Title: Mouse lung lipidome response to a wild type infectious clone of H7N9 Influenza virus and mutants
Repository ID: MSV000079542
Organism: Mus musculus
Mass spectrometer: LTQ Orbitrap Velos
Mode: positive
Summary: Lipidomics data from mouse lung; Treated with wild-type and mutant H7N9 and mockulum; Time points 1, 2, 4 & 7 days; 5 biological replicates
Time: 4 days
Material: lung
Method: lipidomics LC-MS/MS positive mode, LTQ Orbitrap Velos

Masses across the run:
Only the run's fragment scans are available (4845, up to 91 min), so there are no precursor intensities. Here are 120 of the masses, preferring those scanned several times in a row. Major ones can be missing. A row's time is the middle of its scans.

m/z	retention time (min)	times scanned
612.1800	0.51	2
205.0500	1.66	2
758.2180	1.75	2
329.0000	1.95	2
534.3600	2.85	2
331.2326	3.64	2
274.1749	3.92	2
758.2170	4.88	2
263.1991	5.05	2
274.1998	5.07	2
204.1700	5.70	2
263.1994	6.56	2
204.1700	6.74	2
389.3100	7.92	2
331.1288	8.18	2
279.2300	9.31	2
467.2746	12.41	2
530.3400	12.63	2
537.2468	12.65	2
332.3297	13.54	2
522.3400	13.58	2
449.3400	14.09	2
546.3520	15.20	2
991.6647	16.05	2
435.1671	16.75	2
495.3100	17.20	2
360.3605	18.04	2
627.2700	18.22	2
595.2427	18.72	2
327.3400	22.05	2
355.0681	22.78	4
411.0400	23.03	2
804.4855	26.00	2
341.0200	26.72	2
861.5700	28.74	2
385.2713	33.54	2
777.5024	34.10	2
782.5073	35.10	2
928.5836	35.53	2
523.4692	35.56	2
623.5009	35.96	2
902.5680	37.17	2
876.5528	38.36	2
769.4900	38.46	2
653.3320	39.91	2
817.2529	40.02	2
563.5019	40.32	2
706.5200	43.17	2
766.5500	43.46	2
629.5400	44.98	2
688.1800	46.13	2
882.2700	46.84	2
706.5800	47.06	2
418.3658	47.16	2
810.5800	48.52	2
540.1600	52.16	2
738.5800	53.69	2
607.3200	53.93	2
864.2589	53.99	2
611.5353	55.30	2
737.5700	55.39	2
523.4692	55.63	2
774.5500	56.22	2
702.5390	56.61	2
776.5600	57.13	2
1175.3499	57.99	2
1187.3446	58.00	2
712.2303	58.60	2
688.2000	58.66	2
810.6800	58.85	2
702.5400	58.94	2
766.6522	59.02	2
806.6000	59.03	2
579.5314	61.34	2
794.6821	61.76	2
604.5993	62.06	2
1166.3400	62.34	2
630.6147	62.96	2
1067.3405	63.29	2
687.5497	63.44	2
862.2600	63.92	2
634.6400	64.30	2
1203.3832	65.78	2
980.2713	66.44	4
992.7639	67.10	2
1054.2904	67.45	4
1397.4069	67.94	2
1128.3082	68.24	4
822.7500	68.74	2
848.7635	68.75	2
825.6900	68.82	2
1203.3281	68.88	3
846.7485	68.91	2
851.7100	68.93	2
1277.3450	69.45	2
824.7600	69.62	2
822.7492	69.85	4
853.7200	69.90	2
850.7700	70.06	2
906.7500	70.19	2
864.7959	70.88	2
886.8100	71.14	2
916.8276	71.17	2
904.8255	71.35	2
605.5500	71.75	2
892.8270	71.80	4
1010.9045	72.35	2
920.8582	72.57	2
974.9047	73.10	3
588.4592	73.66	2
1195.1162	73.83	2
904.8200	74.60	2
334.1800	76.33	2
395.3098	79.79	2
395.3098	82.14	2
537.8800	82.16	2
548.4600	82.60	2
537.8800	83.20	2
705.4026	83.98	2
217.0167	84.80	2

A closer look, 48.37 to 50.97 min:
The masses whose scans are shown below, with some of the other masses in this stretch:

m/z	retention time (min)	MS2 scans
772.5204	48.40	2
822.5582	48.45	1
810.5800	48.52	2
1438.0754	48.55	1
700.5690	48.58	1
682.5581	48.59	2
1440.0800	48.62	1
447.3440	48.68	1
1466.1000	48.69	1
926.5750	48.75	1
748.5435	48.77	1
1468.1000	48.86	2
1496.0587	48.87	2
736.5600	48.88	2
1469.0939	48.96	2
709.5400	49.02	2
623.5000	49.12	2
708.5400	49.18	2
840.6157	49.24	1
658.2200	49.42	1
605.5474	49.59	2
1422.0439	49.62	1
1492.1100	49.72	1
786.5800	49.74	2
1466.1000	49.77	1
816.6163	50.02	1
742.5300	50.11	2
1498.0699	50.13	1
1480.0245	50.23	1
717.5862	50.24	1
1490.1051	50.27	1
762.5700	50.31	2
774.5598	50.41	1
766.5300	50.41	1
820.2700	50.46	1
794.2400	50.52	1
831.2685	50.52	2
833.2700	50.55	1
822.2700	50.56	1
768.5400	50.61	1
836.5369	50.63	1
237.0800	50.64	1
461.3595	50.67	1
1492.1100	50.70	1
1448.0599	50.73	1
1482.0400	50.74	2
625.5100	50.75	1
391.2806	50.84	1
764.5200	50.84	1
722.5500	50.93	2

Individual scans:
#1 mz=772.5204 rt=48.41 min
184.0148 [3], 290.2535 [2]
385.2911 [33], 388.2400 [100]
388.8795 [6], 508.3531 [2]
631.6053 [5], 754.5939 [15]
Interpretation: The ion is C45H75NO7P+. This scan alone may not settle the call.

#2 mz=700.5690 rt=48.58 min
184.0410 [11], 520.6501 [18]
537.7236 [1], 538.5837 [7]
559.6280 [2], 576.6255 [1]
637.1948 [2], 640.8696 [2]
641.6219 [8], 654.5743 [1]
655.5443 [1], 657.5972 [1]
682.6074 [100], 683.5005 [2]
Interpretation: Best ion formula, uncertain: C40H78NO8+. This scan alone may not settle the call. Much of the strong signal is not assigned to this ion.

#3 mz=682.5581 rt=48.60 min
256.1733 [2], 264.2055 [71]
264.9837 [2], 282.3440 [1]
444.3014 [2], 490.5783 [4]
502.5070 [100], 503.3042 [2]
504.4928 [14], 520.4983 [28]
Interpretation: Likely inorganic or metal-containing ion. This scan alone may not settle the call.

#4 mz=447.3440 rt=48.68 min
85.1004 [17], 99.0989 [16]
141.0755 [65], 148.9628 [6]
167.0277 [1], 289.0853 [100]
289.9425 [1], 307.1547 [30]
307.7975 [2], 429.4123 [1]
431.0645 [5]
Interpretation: Best ion formula, uncertain: C28H47O4+. This scan alone may not settle the call. Much of the strong signal is not assigned to this ion.

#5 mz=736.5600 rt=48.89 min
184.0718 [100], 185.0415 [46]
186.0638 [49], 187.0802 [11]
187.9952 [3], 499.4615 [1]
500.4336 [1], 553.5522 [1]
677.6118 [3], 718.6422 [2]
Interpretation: Best ion formula, uncertain: C43H79NO6P+.
Fragment ions: 184.0718 C5H15NO4P+

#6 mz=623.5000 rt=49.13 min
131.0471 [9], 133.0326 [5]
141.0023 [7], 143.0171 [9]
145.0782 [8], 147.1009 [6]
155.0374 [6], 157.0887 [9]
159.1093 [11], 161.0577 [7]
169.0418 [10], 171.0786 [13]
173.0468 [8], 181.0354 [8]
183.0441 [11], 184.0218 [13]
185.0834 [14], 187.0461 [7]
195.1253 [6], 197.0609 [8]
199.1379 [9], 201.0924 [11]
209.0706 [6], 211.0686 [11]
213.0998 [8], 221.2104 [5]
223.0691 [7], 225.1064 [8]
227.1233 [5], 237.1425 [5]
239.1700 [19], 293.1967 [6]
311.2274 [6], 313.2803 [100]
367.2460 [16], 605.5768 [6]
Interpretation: The ion is C41H67O4+. This scan alone may not settle the call. Much of the strong signal is not assigned to this ion.

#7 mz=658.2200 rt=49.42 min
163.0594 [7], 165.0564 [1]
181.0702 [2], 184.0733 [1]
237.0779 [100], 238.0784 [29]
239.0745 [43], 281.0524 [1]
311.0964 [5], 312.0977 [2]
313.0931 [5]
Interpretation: By mass alone: 163.0594 C6H11O5+. Formula candidates: C31H36N3O13+, score 0.15.

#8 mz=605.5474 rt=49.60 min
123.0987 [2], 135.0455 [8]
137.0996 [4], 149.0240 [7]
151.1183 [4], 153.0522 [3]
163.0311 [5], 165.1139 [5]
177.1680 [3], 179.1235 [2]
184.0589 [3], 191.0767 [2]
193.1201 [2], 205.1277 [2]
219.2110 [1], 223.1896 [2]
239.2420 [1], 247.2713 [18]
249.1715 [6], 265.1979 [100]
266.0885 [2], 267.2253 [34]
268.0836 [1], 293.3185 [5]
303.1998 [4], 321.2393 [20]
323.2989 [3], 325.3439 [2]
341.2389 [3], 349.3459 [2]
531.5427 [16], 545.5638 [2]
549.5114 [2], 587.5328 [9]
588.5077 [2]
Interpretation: The ion is C39H73O4+. This scan alone may not settle the call.

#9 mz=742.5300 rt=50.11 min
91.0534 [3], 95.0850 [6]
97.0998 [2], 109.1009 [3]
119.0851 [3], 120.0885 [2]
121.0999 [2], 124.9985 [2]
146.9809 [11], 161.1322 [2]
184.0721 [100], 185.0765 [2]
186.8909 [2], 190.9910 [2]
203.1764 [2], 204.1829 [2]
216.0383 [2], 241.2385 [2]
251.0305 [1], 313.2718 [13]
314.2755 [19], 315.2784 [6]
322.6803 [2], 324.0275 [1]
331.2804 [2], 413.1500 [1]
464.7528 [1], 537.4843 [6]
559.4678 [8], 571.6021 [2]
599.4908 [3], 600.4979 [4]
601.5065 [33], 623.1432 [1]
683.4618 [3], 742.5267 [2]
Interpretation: Best ion formula, uncertain: C39H78NNaO8P+. This spectrum alone may not be enough to confirm it.
Fragment ions: 742.5267 C39H78NNaO8P+ precursor; 313.2718 C19H37O3+; 146.9809 C2H5NaO4P+; 95.0850 C7H11+

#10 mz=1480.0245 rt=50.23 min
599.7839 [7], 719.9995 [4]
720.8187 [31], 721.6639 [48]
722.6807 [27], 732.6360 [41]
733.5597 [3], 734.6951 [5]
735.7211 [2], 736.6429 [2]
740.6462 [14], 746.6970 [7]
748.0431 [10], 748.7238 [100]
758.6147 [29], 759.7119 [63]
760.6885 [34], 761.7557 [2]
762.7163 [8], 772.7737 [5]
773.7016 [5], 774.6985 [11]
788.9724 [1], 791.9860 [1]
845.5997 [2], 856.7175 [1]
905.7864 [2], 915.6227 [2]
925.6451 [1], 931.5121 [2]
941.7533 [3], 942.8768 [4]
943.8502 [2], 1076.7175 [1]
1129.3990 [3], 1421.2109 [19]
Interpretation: Best ion formula, uncertain: C82H149N2O16P2+. This ion alone may not settle the call. Much of the strong signal is not assigned to this ion.

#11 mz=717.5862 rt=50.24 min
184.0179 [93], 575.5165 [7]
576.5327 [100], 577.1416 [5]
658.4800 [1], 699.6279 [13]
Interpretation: Best ion formula, uncertain: C40H82N2O6P+.

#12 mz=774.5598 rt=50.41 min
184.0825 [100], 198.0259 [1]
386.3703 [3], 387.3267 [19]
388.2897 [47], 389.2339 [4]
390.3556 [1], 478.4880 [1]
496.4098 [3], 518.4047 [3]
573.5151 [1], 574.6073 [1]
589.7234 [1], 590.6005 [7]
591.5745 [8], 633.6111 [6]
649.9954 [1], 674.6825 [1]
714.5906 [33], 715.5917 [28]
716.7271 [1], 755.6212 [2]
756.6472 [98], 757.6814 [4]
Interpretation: Best ion formula, uncertain: C42H81NO9P+.

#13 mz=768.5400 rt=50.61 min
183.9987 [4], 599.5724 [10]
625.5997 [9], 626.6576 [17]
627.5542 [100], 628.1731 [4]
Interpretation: Best ion formula, uncertain: C43H77NO8P+. The selected precursor is its M+2 isotope peak.

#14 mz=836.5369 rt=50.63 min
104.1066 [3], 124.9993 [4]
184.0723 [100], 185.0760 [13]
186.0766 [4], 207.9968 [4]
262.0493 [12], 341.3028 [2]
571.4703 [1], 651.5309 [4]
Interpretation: C46H79NO10P+; most likely C46H78NO10P as [M+H]+. No structure assigned. Class: Glycerophospholipids.
Fragment ions: 184.0723 C5H15NO4P+

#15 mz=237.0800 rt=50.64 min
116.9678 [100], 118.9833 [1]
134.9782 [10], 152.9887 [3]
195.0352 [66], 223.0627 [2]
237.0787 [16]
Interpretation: Likely inorganic or metal-containing ion.

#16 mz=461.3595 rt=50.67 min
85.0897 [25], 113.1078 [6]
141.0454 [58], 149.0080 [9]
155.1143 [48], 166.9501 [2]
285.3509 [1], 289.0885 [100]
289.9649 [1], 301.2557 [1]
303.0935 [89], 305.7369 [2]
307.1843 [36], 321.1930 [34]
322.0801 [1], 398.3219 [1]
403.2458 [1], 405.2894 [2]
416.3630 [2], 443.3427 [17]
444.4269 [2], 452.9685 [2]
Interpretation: Best ion formula, uncertain: C29H49O4+. This scan alone may not settle the call. Much of the strong signal is not assigned to this ion.

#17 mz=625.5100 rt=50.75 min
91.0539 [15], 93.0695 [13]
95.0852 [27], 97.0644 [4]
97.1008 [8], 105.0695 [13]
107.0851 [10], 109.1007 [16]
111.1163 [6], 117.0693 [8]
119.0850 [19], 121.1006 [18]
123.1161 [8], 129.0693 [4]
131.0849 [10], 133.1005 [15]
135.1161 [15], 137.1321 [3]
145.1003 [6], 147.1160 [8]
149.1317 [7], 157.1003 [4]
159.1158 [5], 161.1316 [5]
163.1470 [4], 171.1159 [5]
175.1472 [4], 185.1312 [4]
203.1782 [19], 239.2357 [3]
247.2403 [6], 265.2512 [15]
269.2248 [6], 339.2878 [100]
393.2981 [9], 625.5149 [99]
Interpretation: By mass alone: 171.1159 C13H15+, 149.1317 C11H17+, 147.1160 C11H15+, 145.1003 C11H13+, 135.1161 C10H15+, 133.1005 C10H13+, 131.0849 C10H11+, 123.1161 C9H15+, 121.1006 C9H13+, 119.0850 C9H11+, 117.0693 C9H9+, 111.1163 C8H15+, 109.1007 C8H13+, 107.0851 C8H11+, 105.0695 C8H9+, 97.1008 C7H13+, 95.0852 C7H11+, 93.0695 C7H9+, 91.0539 C7H7+. Formula candidates: C36H69N2O6+, score 0.30.

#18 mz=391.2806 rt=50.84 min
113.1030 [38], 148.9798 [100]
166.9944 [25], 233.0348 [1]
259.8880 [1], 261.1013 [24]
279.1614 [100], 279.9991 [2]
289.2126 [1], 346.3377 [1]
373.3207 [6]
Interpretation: Best ion formula, uncertain: C24H39O4+. This scan alone may not settle the call. Much of the strong signal is not assigned to this ion.

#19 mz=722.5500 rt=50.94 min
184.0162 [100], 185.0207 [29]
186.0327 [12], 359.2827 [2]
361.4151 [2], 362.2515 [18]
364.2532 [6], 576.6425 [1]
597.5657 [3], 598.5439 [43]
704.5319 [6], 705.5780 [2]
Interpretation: Best ion formula, uncertain: C40H77NNaO8+. This ion alone may not settle the call.

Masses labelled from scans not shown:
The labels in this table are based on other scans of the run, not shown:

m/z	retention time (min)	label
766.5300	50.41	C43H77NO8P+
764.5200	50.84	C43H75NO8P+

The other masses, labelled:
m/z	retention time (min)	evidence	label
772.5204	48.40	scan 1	probably C45H75NO7P+
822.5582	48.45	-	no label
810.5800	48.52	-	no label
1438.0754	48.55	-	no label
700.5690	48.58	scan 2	tentatively C40H78NO8+ (the spectrum may be mixed)
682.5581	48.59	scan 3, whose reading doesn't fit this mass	no label
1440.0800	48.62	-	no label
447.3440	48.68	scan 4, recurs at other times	tentatively C28H47O4+ (the spectrum may be mixed) (perhaps background, or a peak's tail)
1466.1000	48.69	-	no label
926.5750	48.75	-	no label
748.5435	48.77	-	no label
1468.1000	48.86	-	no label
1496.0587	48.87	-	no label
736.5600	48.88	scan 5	tentatively C43H79NO6P+
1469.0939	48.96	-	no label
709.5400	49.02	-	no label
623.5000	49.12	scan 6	probably C41H67O4+ (the spectrum may be mixed)
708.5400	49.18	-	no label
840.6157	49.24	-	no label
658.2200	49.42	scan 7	no label
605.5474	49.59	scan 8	probably C39H73O4+
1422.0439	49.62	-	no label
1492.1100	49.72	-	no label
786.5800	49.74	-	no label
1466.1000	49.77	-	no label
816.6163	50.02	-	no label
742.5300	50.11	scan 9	tentatively C39H78NNaO8P+
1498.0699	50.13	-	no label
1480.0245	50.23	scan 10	tentatively C82H149N2O16P2+ (the spectrum may be mixed)
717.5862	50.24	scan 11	tentatively C40H82N2O6P+
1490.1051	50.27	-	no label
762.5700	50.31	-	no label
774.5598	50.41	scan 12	tentatively C42H81NO9P+
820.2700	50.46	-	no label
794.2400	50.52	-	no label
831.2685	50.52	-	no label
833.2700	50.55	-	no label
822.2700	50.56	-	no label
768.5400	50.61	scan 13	perhaps an isotope peak of C43H77NO8P+
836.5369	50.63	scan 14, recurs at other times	probably C46H78NO10P [M+H]+ (perhaps background, or a peak's tail)
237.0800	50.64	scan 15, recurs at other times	probably an inorganic or metal-containing ion (perhaps background, or a peak's tail)
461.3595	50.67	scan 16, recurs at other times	tentatively C29H49O4+ (the spectrum may be mixed) (perhaps background, or a peak's tail)
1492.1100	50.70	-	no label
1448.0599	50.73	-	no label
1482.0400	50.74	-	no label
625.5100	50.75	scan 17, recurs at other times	no label (perhaps background, or a peak's tail)
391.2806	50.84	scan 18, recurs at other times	tentatively C24H39O4+ (the spectrum may be mixed) (perhaps background, or a peak's tail)
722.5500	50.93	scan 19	tentatively C40H77NNaO8+